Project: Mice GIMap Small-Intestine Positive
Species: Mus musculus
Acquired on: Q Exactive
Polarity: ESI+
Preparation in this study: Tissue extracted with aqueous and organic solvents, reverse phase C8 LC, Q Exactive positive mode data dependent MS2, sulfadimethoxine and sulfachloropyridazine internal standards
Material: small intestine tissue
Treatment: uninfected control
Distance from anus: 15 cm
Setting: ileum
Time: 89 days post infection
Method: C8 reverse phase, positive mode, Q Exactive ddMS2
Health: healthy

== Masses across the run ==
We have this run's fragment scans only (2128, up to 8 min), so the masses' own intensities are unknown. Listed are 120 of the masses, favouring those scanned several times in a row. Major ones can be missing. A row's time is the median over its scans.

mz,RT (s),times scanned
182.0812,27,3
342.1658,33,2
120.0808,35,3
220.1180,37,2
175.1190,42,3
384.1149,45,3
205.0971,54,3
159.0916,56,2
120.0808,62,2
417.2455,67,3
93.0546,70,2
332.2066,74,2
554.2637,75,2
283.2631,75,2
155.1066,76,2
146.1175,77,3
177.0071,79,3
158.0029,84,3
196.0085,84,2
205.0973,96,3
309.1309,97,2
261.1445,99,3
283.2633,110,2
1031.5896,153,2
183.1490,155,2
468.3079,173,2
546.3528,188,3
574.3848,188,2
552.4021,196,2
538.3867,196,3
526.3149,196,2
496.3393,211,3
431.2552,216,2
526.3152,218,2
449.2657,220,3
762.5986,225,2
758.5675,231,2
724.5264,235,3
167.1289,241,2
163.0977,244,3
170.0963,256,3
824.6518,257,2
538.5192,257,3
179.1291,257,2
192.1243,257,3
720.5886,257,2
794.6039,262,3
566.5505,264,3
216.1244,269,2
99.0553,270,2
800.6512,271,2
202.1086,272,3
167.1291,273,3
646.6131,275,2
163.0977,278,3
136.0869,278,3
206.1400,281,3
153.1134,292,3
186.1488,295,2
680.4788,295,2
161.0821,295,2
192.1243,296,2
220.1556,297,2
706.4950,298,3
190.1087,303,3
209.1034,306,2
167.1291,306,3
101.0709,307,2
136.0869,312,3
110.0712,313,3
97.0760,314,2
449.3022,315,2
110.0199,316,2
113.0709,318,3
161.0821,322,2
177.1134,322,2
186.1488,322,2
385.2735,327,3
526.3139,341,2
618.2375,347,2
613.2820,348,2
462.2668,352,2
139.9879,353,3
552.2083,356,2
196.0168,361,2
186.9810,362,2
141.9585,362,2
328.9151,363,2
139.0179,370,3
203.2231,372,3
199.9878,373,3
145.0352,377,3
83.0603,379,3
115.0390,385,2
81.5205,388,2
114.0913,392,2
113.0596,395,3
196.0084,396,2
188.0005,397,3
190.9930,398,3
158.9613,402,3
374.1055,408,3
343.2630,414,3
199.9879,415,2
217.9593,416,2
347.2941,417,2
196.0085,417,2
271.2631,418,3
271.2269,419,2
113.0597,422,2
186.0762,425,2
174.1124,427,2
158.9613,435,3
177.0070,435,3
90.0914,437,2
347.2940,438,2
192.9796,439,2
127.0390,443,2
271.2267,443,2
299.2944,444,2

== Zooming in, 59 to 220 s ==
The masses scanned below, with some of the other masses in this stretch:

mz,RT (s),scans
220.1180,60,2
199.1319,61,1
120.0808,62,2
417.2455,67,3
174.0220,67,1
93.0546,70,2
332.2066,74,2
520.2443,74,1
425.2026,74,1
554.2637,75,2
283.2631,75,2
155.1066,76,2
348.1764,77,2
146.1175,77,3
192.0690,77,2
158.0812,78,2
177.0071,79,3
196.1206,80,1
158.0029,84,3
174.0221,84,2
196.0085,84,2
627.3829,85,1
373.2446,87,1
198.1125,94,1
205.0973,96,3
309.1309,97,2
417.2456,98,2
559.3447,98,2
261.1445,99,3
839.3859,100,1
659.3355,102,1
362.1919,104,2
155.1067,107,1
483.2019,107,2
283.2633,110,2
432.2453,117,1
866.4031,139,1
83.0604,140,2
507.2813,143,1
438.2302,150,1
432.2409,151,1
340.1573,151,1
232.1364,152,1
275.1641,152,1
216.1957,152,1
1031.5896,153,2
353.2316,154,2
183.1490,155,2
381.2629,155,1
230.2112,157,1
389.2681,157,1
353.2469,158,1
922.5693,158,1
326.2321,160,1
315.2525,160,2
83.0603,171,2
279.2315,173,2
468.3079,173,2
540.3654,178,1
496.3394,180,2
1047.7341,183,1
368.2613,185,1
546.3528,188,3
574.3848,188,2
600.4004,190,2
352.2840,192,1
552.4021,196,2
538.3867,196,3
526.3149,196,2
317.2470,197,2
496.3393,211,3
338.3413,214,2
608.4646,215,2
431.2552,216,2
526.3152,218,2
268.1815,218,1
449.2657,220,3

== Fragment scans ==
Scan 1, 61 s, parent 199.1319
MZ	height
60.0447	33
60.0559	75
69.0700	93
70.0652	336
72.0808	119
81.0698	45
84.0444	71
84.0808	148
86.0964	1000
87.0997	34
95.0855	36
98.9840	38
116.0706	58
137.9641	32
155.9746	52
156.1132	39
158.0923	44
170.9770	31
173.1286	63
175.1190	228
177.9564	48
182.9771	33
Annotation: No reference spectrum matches. No formula scored well. Fragments with one fitting formula: 69.0700 C5H9+.

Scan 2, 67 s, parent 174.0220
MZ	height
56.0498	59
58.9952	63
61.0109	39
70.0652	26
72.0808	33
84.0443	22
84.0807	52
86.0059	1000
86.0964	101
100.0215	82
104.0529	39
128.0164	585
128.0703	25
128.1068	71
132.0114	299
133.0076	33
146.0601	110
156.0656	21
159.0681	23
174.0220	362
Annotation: Tentative composition C6H8NO3S+. (p = 0.59).
Possible structures for C6H7NO3S [M+H]+ (probability):
CC(=O)C1=NC(C(=O)O)CS1 (in silico), p=14%
none of these, p=86%
Peak assignments:
174.0220 C6H8NO3S+ precursor
132.0114 C4H6NO2S+ (C2H2O lost)
128.0164 C5H6NOS+ (CH2O2 lost)
100.0215 C4H6NS+ (C2H2O3 lost)
86.0059 C3H4NS+ (C3H4O3 lost)
58.9952 C2H3S+
56.0498 C3H6N+

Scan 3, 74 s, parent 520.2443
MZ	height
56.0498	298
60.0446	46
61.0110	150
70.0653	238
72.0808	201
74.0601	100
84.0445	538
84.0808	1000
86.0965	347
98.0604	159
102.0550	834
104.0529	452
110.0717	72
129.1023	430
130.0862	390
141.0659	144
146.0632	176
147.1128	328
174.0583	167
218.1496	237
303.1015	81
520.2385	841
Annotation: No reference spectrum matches. No formula scored well. Fragments with one fitting formula: 147.1128 C6H15N2O2+, 141.0659 C6H9N2O2+, 130.0862 C6H12NO2+, 129.1023 C6H13N2O+, 102.0550 C4H8NO2+, 98.0604 C5H8NO+, 86.0965 C5H12N+, 84.0808 C5H10N+, 84.0445 C4H6NO+, 74.0601 C3H8NO+, 72.0808 C4H10N+, 70.0653 C4H8N+, 56.0498 C3H6N+.

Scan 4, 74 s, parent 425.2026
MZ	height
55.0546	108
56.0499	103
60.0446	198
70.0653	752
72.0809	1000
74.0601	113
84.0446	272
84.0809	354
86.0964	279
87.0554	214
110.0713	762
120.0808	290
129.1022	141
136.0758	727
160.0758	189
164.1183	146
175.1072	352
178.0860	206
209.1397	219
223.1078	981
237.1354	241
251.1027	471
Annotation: Likely formula C19H28N4O7 ([M+H]+, ion C19H29N4O7+). (p = 0.96).
Possible structures for C19H28N4O7 [M+H]+ (probability):
CC(C)C(NC(=O)C(Cc1ccc(O)cc1)NC(=O)C(N)CO)C(=O)NCC(=O)O (in silico), p=20%
none of these, p=80%
Peak assignments:
251.1027 C12H15N2O4+
237.1354 C11H17N4O2+
223.1078 C11H15N2O3+
209.1397 C10H17N4O+
178.0860 C10H12NO2+
175.1072 C7H15N2O3+
164.1183 C9H14N3+
160.0758 C10H10NO+
136.0758 C8H10NO+
129.1022 C6H13N2O+
120.0808 C8H10N+
110.0713 C5H8N3+
87.0554 C3H7N2O+
86.0964 C5H12N+
84.0809 C5H10N+
84.0446 C4H6NO+
74.0601 C3H8NO+
72.0809 C4H10N+
70.0653 C4H8N+
60.0446 C2H6NO+
56.0499 C3H6N+
55.0546 C4H7+

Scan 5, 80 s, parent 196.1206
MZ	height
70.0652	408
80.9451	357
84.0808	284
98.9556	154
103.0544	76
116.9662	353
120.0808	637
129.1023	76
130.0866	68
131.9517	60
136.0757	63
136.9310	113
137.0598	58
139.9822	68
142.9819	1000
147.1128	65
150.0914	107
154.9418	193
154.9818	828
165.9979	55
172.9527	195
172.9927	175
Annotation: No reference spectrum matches. No formula scored well. Fragments with one fitting formula: 150.0914 C9H12NO+, 136.0757 C8H10NO+, 130.0866 C6H12NO2+, 129.1023 C6H13N2O+, 120.0808 C8H10N+.

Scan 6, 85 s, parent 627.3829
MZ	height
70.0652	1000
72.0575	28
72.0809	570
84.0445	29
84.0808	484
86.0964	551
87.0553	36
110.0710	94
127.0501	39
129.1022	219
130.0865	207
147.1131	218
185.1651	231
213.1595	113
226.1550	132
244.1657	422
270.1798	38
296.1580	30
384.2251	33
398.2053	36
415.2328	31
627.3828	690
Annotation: Likely formula C28H50N8O8 ([M+H]+, ion C28H51N8O8+). (p = 0.80).
Peak assignments:
627.3828 C28H51N8O8+ precursor
244.1657 C11H22N3O3+
226.1550 C11H20N3O2+
213.1595 C11H21N2O2+
185.1651 C10H21N2O+
147.1131 C6H15N2O2+
130.0865 C6H12NO2+
129.1022 C6H13N2O+
110.0710 C5H8N3+
86.0964 C5H12N+
84.0808 C5H10N+
72.0809 C4H10N+
70.0652 C4H8N+

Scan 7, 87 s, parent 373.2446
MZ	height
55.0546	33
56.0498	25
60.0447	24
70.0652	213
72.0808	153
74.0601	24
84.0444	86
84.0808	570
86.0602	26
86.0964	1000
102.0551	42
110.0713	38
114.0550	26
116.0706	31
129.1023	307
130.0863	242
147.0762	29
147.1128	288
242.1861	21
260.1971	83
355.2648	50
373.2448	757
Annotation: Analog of leucylvalyllysine (CC(C)CC(N)C(=O)NC(C(=O)NC(CCCCN)C(=O)O)C(C)C); mass difference +13.9793, +O -H2. Ion C17H33N4O5+, neutral C17H32N4O5. The link is tentative.
Peak assignments:
373.2448 C17H33N4O5+ precursor
260.1971 C12H26N3O3+
147.1128 C6H15N2O2+
147.0762 C5H11N2O3+
130.0863 C6H12NO2+
129.1023 C6H13N2O+
116.0706 C5H10NO2+
110.0713 C5H8N3+
102.0551 C4H8NO2+
86.0964 C5H12N+
86.0602 C4H8NO+
84.0808 C5H10N+
84.0444 C4H6NO+
72.0808 C4H10N+
70.0652 C4H8N+

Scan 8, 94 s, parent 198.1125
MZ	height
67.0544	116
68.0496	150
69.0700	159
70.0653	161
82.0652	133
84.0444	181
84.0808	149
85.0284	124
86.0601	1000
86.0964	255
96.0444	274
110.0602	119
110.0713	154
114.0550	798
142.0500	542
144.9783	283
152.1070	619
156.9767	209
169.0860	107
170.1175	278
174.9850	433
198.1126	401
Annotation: Ion formula C10H16NO3+; adduct and structure open. (p = 0.99).
Peak assignments:
198.1126 C10H16NO3+ precursor
170.1175 C9H16NO2+ (CO lost)
169.0860 C9H13O3+ (CH3N lost)
152.1070 C9H14NO+ (CH2O2 lost)
142.0500 C6H8NO3+ (C4H8 lost)
114.0550 C5H8NO2+ (C5H8O lost)
110.0602 C6H8NO+ (C4H8O2 lost)
96.0444 C5H6NO+
86.0964 C5H12N+
86.0601 C4H8NO+
85.0284 C4H5O2+
84.0808 C5H10N+
84.0444 C4H6NO+
82.0652 C5H8N+
70.0653 C4H8N+
69.0700 C5H9+
68.0496 C4H6N+
67.0544 C5H7+

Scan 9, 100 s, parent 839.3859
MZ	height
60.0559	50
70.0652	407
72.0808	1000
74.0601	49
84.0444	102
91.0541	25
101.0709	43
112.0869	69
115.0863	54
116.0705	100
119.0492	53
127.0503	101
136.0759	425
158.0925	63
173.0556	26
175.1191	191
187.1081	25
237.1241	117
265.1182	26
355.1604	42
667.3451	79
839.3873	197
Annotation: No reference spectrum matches. No formula scored well. Fragments with one fitting formula: 158.0925 C6H12N3O2+, 136.0759 C8H10NO+, 127.0503 C5H7N2O2+, 116.0705 C5H10NO2+, 115.0863 C5H11N2O+, 112.0869 C5H10N3+, 84.0444 C4H6NO+, 72.0808 C4H10N+, 70.0652 C4H8N+.

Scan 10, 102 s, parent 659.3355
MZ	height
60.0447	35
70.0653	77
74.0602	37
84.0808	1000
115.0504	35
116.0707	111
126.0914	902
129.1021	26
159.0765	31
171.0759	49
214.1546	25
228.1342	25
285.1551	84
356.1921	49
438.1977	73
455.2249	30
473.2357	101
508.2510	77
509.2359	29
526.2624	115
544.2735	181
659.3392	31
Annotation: Likely formula C27H46N8O11 ([M+H]+, ion C27H47N8O11+). (p = 0.92).
Peak assignments:
659.3392 C27H47N8O11+ precursor
473.2357 C19H33N6O8+
171.0759 C7H11N2O3+
126.0914 C7H12NO+
116.0707 C5H10NO2+
84.0808 C5H10N+
70.0653 C4H8N+

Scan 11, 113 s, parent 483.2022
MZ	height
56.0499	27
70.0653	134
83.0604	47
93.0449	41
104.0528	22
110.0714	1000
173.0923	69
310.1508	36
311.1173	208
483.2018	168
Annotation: Likely formula C20H30N6O6S ([M+H]+, ion C20H31N6O6S+). (p = 0.98). Likely class: Carboxylic acids and derivatives.
Possible structures for C20H30N6O6S [M+H]+ (probability):
CSCCC(NC(C)=O)C(=O)NC(Cc1cnc[nH]1)C(=O)N1CCCC1C(=O)NCC(=O)O (in silico), p=23%
none of these, p=77%
Peak assignments:
483.2018 C20H31N6O6S+ precursor
311.1173 C13H19N4O3S+
173.0923 C7H13N2O3+
110.0714 C5H8N3+
93.0449 C5H5N2+
83.0604 C4H7N2+
70.0653 C4H8N+

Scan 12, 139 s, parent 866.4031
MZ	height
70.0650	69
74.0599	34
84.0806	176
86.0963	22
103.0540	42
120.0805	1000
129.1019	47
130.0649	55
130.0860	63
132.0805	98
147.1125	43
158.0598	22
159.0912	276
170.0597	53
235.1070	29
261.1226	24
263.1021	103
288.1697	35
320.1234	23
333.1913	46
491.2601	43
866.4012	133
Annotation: Likely formula C41H55N9O12 ([M+H]+, ion C41H56N9O12+). (p = 0.92).
Possible structures for C41H55N9O12 [M+H]+ (probability):
CC(=O)NC(C)C(=O)NC(Cc1ccccc1)C(=O)NC(CC(=O)O)C(=O)NCC(=O)NC(C(=O)NC(Cc1c[nH]c2ccccc12)C(=O)NC(CCCCN)C(=O)O)C(C)O (in silico), p=12%
none of these, p=88%
Peak assignments:
866.4012 C41H56N9O12+ precursor
263.1021 C13H15N2O4+
170.0597 C11H8NO+
159.0912 C10H11N2+
147.1125 C6H15N2O2+
132.0805 C9H10N+
130.0860 C6H12NO2+
130.0649 C9H8N+
129.1019 C6H13N2O+
120.0805 C8H10N+
103.0540 C8H7+
84.0806 C5H10N+
70.0650 C4H8N+

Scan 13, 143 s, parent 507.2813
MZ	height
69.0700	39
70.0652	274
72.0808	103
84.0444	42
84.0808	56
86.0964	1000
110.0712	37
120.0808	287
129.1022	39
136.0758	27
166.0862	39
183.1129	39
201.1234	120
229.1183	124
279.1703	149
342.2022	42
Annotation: Likely formula C25H38N4O7 ([M+H]+, ion C25H39N4O7+). (p = 0.97). Likely class: Polypeptides.
Peak assignments:
342.2022 C16H28N3O5+
279.1703 C15H23N2O3+
229.1183 C10H17N2O4+
201.1234 C9H17N2O3+
120.0808 C8H10N+
86.0964 C5H12N+
84.0808 C5H10N+
84.0444 C4H6NO+
72.0808 C4H10N+
70.0652 C4H8N+

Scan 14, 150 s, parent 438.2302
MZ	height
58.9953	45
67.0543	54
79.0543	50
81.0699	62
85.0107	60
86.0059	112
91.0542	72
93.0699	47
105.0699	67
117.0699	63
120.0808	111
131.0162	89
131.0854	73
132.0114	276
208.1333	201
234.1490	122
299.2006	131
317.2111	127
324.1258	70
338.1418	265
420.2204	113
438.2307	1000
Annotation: Ion formula C23H36NO5S+; adduct and structure open. (p = 0.96).
Possible structures for C23H37NO6S [M+H-H2O]+ (probability):
Lipoxin E4, CCCCCC(O)C=CC=CC=CC=CC(SCC(N)C(=O)O)C(O)CCCC(=O)O, p=5%
CCCCCC(O)C=CC1C(SCC(N)C(=O)O)CC(=O)C1CC=CCCCC(=O)O (in silico), p=5%
none of these, p=90%
Peak assignments:
438.2307 C23H36NO5S+ precursor
420.2204 C23H34NO4S+ (H2O lost)
338.1418 C17H24NO4S+
324.1258 C16H22NO4S+
317.2111 C20H29O3+
299.2006 C20H27O2+
234.1490 C14H20NO2+
208.1333 C12H18NO2+
132.0114 C4H6NO2S+
131.0854 C10H11+
131.0162 C5H7O2S+
120.0808 C8H10N+
117.0699 C9H9+
105.0699 C8H9+
93.0699 C7H9+
91.0542 C7H7+
86.0059 C3H4NS+
85.0107 C4H5S+
81.0699 C6H9+
79.0543 C6H7+
67.0543 C5H7+
58.9953 C2H3S+

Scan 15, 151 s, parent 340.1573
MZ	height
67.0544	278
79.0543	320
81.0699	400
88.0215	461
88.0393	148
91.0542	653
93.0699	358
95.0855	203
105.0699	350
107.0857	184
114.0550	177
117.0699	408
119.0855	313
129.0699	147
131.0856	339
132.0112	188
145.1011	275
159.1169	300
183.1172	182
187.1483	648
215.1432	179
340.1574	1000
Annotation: Ion formula C17H26NO4S+; adduct and structure open. (p = 0.91).
Peak assignments:
340.1574 C17H26NO4S+ precursor
215.1432 C15H19O+
187.1483 C14H19+
183.1172 C14H15+
159.1169 C12H15+
145.1011 C11H13+
132.0112 C4H6NO2S+
131.0856 C10H11+
129.0699 C10H9+
119.0855 C9H11+
117.0699 C9H9+
114.0550 C5H8NO2+
107.0857 C8H11+
105.0699 C8H9+
95.0855 C7H11+
93.0699 C7H9+
91.0542 C7H7+
88.0393 C3H6NO2+
88.0215 C3H6NS+
81.0699 C6H9+
79.0543 C6H7+
67.0544 C5H7+

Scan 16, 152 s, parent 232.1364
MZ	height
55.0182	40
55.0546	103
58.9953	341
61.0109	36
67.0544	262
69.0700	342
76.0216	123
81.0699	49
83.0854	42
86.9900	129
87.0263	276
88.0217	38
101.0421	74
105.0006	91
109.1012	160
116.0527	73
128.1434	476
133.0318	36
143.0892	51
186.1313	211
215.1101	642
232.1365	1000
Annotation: Likely formula C11H21NO2S ([M+H]+, ion C11H22NO2S+). (p = 0.96).
Possible structures for C11H21NO2S [M+H]+ (probability):
2-heptyl-1,3-thiazolidine-4-carboxylic acid, CCCCCCCC1NC(C(=O)O)CS1, p=52%
2-heptan-3-yl-1,3-thiazolidine-4-carboxylic acid, CCCCC(CC)C1NC(C(=O)O)CS1, p=6%
none of these, p=42%
Peak assignments:
232.1365 C11H22NO2S+ precursor
215.1101 C11H19O2S+ (NH3 lost)
186.1313 C10H20NS+ (CH2O2 lost)
143.0892 C8H15S+ (C3H7NO2 lost)
133.0318 C5H9O2S+ (C6H13N lost)
128.1434 C8H18N+
116.0527 C5H10NS+
109.1012 C8H13+
105.0006 C3H5O2S+
101.0421 C5H9S+
88.0217 C3H6NS+
87.0263 C4H7S+
86.9900 C3H3OS+
83.0854 C6H11+
81.0699 C6H9+
76.0216 C2H6NS+
69.0700 C5H9+
67.0544 C5H7+
61.0109 C2H5S+
58.9953 C2H3S+
55.0546 C4H7+
55.0182 C3H3O+

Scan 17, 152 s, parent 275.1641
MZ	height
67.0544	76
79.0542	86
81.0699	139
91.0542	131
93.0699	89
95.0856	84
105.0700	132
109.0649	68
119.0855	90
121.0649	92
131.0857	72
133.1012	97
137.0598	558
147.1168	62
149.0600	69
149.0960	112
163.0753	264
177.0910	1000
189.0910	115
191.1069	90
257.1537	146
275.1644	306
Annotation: Ion formula C17H23O3+; adduct and structure open. (p = 1.00).
Possible structures for C17H22O3 [M+H]+ (probability):
CC(C=O)=CCCC1(C)CCc2cc(O)cc(C)c2O1 (in silico), p=11%
none of these, p=89%
Peak assignments:
275.1644 C17H23O3+ precursor
257.1537 C17H21O2+ (H2O lost)
191.1069 C12H15O2+ (C5H8O lost)
189.0910 C12H13O2+ (C5H10O lost)
177.0910 C11H13O2+ (C6H10O lost)
163.0753 C10H11O2+
149.0960 C10H13O+
149.0600 C9H9O2+
147.1168 C11H15+
137.0598 C8H9O2+
133.1012 C10H13+
131.0857 C10H11+
121.0649 C8H9O+
119.0855 C9H11+
109.0649 C7H9O+
105.0700 C8H9+
95.0856 C7H11+
93.0699 C7H9+
91.0542 C7H7+
81.0699 C6H9+
79.0542 C6H7+
67.0544 C5H7+

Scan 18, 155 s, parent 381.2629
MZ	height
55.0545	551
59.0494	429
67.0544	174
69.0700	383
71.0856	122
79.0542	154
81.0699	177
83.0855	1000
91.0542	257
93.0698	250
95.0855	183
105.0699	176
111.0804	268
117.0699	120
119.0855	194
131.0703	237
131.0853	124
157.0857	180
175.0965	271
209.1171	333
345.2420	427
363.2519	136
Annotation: Ion formula C22H37O5+; adduct and structure open. (p = 0.99).
Peak assignments:
363.2519 C22H35O4+ (H2O lost)
345.2420 C22H33O3+ (2 H2O lost)
209.1171 C12H17O3+
175.0965 C8H15O4+
157.0857 C8H13O3+
131.0853 C10H11+
131.0703 C6H11O3+
119.0855 C9H11+
117.0699 C9H9+
111.0804 C7H11O+
105.0699 C8H9+
95.0855 C7H11+
93.0698 C7H9+
91.0542 C7H7+
83.0855 C6H11+
81.0699 C6H9+
79.0542 C6H7+
71.0856 C5H11+
69.0700 C5H9+
67.0544 C5H7+
59.0494 C3H7O+
55.0545 C4H7+

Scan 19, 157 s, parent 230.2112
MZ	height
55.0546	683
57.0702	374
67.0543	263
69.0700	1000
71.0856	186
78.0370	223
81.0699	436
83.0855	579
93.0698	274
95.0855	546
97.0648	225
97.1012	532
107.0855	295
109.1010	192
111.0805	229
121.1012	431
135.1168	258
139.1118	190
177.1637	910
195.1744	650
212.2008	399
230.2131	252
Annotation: Ion formula C13H28NO2+; adduct and structure open. (p = 0.99).
Peak assignments:
230.2131 C13H28NO2+ precursor
212.2008 C13H26NO+ (H2O lost)
195.1744 C13H23O+ (H2O + NH3 lost)
177.1637 C13H21+ (2 H2O + NH3 lost)
135.1168 C10H15+
121.1012 C9H13+
111.0805 C7H11O+
109.1010 C8H13+
107.0855 C8H11+
97.1012 C7H13+
97.0648 C6H9O+
95.0855 C7H11+
93.0698 C7H9+
83.0855 C6H11+
81.0699 C6H9+
71.0856 C5H11+
69.0700 C5H9+
67.0543 C5H7+
57.0702 C4H9+
55.0546 C4H7+

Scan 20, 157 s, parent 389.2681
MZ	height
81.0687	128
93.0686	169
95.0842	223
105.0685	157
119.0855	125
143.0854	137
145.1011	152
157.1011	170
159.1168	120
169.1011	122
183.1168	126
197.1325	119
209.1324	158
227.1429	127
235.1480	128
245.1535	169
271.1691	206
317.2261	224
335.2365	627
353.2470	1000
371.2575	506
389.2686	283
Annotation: Ion formula C24H37O4+; adduct and structure open. (p = 1.00).
Peak assignments:
389.2686 C24H37O4+ precursor
371.2575 C24H35O3+ (H2O lost)
353.2470 C24H33O2+ (2 H2O lost)
335.2365 C24H31O+ (3 H2O lost)
317.2261 C24H29+
271.1691 C18H23O2+
245.1535 C16H21O2+
227.1429 C16H19O+
209.1324 C16H17+
197.1325 C15H17+
183.1168 C14H15+
169.1011 C13H13+
159.1168 C12H15+
157.1011 C12H13+
145.1011 C11H13+
143.0854 C11H11+
119.0855 C9H11+

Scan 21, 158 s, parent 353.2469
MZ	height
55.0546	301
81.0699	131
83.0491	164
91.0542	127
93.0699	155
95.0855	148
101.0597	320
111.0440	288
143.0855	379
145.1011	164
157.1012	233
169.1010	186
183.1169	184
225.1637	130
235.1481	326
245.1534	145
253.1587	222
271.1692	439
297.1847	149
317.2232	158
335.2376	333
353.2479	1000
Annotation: Ion formula C24H33O2+; adduct and structure open. (p = 0.99).
Peak assignments:
353.2479 C24H33O2+ precursor
335.2376 C24H31O+ (H2O lost)
297.1847 C20H25O2+ (C4H8 lost)
271.1692 C18H23O2+ (C6H10 lost)
253.1587 C18H21O+
245.1534 C16H21O2+
235.1481 C18H19+
225.1637 C17H21+
183.1169 C14H15+
169.1010 C13H13+
157.1012 C12H13+
145.1011 C11H13+
143.0855 C11H11+
111.0440 C6H7O2+
101.0597 C5H9O2+
95.0855 C7H11+
93.0699 C7H9+
91.0542 C7H7+
83.0491 C5H7O+
81.0699 C6H9+
55.0546 C4H7+

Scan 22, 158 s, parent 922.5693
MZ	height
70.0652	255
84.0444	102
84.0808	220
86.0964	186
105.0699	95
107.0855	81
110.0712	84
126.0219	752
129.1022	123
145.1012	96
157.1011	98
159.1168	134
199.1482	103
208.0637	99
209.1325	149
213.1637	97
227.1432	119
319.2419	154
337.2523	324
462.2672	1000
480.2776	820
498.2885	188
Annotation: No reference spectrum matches. No formula scored well. Fragments with one fitting formula: 159.1168 C12H15+, 157.1011 C12H13+, 145.1012 C11H13+, 129.1022 C6H13N2O+, 110.0712 C5H8N3+, 107.0855 C8H11+, 105.0699 C8H9+, 86.0964 C5H12N+, 84.0808 C5H10N+, 84.0444 C4H6NO+, 70.0652 C4H8N+.

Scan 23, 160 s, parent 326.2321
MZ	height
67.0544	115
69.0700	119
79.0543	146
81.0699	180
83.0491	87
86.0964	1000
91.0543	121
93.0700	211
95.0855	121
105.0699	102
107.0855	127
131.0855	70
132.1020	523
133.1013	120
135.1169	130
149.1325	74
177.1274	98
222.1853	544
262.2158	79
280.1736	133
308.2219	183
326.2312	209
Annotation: Ion formula C18H32NO4+; adduct and structure open. (p = 1.00).
Possible structures for C18H31NO4 [M+H]+ (probability):
N-<9,10-dihydrojasmonoyl>-(S)-isoleucine, CCCCCC1C(=O)CCC1CC(=O)NC(C(=O)O)C(C)CC, p=21%
none of these, p=79%
Peak assignments:
326.2312 C18H32NO4+ precursor
308.2219 C18H30NO3+ (H2O lost)
262.2158 C17H28NO+ (CH2O2 + H2O lost)
222.1853 C14H24NO+
177.1274 C12H17O+
149.1325 C11H17+
135.1169 C10H15+
133.1013 C10H13+
132.1020 C6H14NO2+
131.0855 C10H11+
107.0855 C8H11+
105.0699 C8H9+
95.0855 C7H11+
93.0700 C7H9+
91.0543 C7H7+
86.0964 C5H12N+
83.0491 C5H7O+
81.0699 C6H9+
79.0543 C6H7+
69.0700 C5H9+
67.0544 C5H7+

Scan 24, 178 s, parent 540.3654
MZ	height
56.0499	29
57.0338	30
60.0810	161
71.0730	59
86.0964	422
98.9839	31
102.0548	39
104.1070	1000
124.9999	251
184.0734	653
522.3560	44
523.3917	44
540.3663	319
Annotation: Likely formula C26H54NO8P ([M+H]+, ion C26H55NO8P+). (p = 0.95).
Peak assignments:
540.3663 C26H55NO8P+ precursor
522.3560 C26H53NO7P+ (H2O lost)
184.0734 C5H15NO4P+
124.9999 C2H6O4P+
104.1070 C5H14NO+
86.0964 C5H12N+
60.0810 C3H10N+

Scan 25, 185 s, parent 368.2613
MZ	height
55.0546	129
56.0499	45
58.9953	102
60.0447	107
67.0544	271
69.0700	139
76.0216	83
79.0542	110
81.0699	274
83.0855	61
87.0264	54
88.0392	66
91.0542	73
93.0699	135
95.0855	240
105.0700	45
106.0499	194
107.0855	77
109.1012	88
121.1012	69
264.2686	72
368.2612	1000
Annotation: Likely formula C21H37NO2S ([M+H]+, ion C21H38NO2S+). This scan alone may not settle the call. (p = 0.74).
Possible structures for C21H37NO2S [M+H]+ (probability):
CCCCCC=CCC=CCCCCCCCC1NC(C(=O)O)CS1 (in silico), p=18%
none of these, p=82%
Peak assignments:
368.2612 C21H38NO2S+ precursor
264.2686 C18H34N+
121.1012 C9H13+
109.1012 C8H13+
107.0855 C8H11+
105.0700 C8H9+
95.0855 C7H11+
93.0699 C7H9+
91.0542 C7H7+
88.0392 C3H6NO2+
87.0264 C4H7S+
83.0855 C6H11+
81.0699 C6H9+
79.0542 C6H7+
76.0216 C2H6NS+
69.0700 C5H9+
67.0544 C5H7+
60.0447 C2H6NO+
58.9953 C2H3S+
56.0499 C3H6N+
55.0546 C4H7+

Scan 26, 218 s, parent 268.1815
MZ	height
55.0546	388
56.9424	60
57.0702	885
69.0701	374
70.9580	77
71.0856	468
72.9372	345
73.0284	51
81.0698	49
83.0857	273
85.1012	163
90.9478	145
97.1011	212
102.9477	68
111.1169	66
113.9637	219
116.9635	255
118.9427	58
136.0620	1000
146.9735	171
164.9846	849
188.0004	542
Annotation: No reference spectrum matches. No formula scored well. Fragments with one fitting formula: 111.1169 C8H15+, 97.1011 C7H13+, 85.1012 C6H13+, 83.0857 C6H11+, 71.0856 C5H11+, 69.0701 C5H9+, 57.0702 C4H9+, 55.0546 C4H7+.

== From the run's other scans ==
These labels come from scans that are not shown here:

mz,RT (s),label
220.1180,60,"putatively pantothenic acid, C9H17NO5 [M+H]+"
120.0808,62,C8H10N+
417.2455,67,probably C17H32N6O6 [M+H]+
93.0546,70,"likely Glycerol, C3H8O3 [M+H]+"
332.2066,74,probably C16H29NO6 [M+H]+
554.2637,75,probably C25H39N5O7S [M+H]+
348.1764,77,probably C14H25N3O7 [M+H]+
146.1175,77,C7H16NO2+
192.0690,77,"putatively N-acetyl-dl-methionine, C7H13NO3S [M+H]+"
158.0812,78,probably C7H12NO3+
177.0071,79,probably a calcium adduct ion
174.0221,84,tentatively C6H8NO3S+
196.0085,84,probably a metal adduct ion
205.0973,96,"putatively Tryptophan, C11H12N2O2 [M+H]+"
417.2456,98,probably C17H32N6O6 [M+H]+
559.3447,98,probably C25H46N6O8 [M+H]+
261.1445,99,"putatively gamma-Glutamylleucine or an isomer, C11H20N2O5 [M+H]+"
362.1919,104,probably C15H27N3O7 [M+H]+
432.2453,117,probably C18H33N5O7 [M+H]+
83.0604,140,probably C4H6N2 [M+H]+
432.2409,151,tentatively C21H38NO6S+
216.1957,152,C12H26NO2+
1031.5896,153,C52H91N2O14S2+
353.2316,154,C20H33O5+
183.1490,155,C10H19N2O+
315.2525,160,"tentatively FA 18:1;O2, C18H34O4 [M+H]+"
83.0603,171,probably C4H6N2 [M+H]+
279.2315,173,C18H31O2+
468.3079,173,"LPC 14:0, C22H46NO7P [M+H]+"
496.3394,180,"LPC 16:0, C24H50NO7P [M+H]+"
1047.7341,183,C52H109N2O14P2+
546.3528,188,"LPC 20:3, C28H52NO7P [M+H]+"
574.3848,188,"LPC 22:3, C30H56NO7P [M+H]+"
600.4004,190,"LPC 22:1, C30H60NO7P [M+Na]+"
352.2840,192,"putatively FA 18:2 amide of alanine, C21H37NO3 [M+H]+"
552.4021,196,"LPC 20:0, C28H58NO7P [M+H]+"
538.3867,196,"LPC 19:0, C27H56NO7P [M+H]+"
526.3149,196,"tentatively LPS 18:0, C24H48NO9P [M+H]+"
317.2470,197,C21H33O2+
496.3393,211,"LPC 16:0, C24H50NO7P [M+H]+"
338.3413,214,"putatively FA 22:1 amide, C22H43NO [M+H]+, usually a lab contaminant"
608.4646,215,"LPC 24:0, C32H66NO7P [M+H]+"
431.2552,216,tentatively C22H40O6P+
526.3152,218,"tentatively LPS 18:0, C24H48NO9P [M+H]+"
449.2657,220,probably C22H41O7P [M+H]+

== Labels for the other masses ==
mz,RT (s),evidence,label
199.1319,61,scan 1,not assigned
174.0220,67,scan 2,tentatively C6H8NO3S+
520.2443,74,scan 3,not assigned
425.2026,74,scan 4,probably C19H28N4O7 [M+H]+
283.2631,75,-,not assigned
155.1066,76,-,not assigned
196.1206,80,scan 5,not assigned
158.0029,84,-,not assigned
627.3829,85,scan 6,probably C28H50N8O8 [M+H]+
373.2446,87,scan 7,C17H33N4O5+
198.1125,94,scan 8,C10H16NO3+
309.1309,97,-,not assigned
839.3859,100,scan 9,not assigned
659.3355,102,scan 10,probably C27H46N8O11 [M+H]+
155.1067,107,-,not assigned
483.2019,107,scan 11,probably C20H30N6O6S [M+H]+
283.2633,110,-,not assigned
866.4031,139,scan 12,probably C41H55N9O12 [M+H]+
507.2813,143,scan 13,probably C25H38N4O7 [M+H]+
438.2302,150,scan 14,C23H36NO5S+
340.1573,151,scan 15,C17H26NO4S+
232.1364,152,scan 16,probably C11H21NO2S [M+H]+
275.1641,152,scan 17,C17H23O3+
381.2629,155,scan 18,C22H37O5+
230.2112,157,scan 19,C13H28NO2+
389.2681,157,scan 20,C24H37O4+
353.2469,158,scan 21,C24H33O2+
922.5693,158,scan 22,not assigned
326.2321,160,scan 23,C18H32NO4+
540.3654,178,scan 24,probably C26H54NO8P [M+H]+
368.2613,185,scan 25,probably C21H37NO2S [M+H]+
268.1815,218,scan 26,not assigned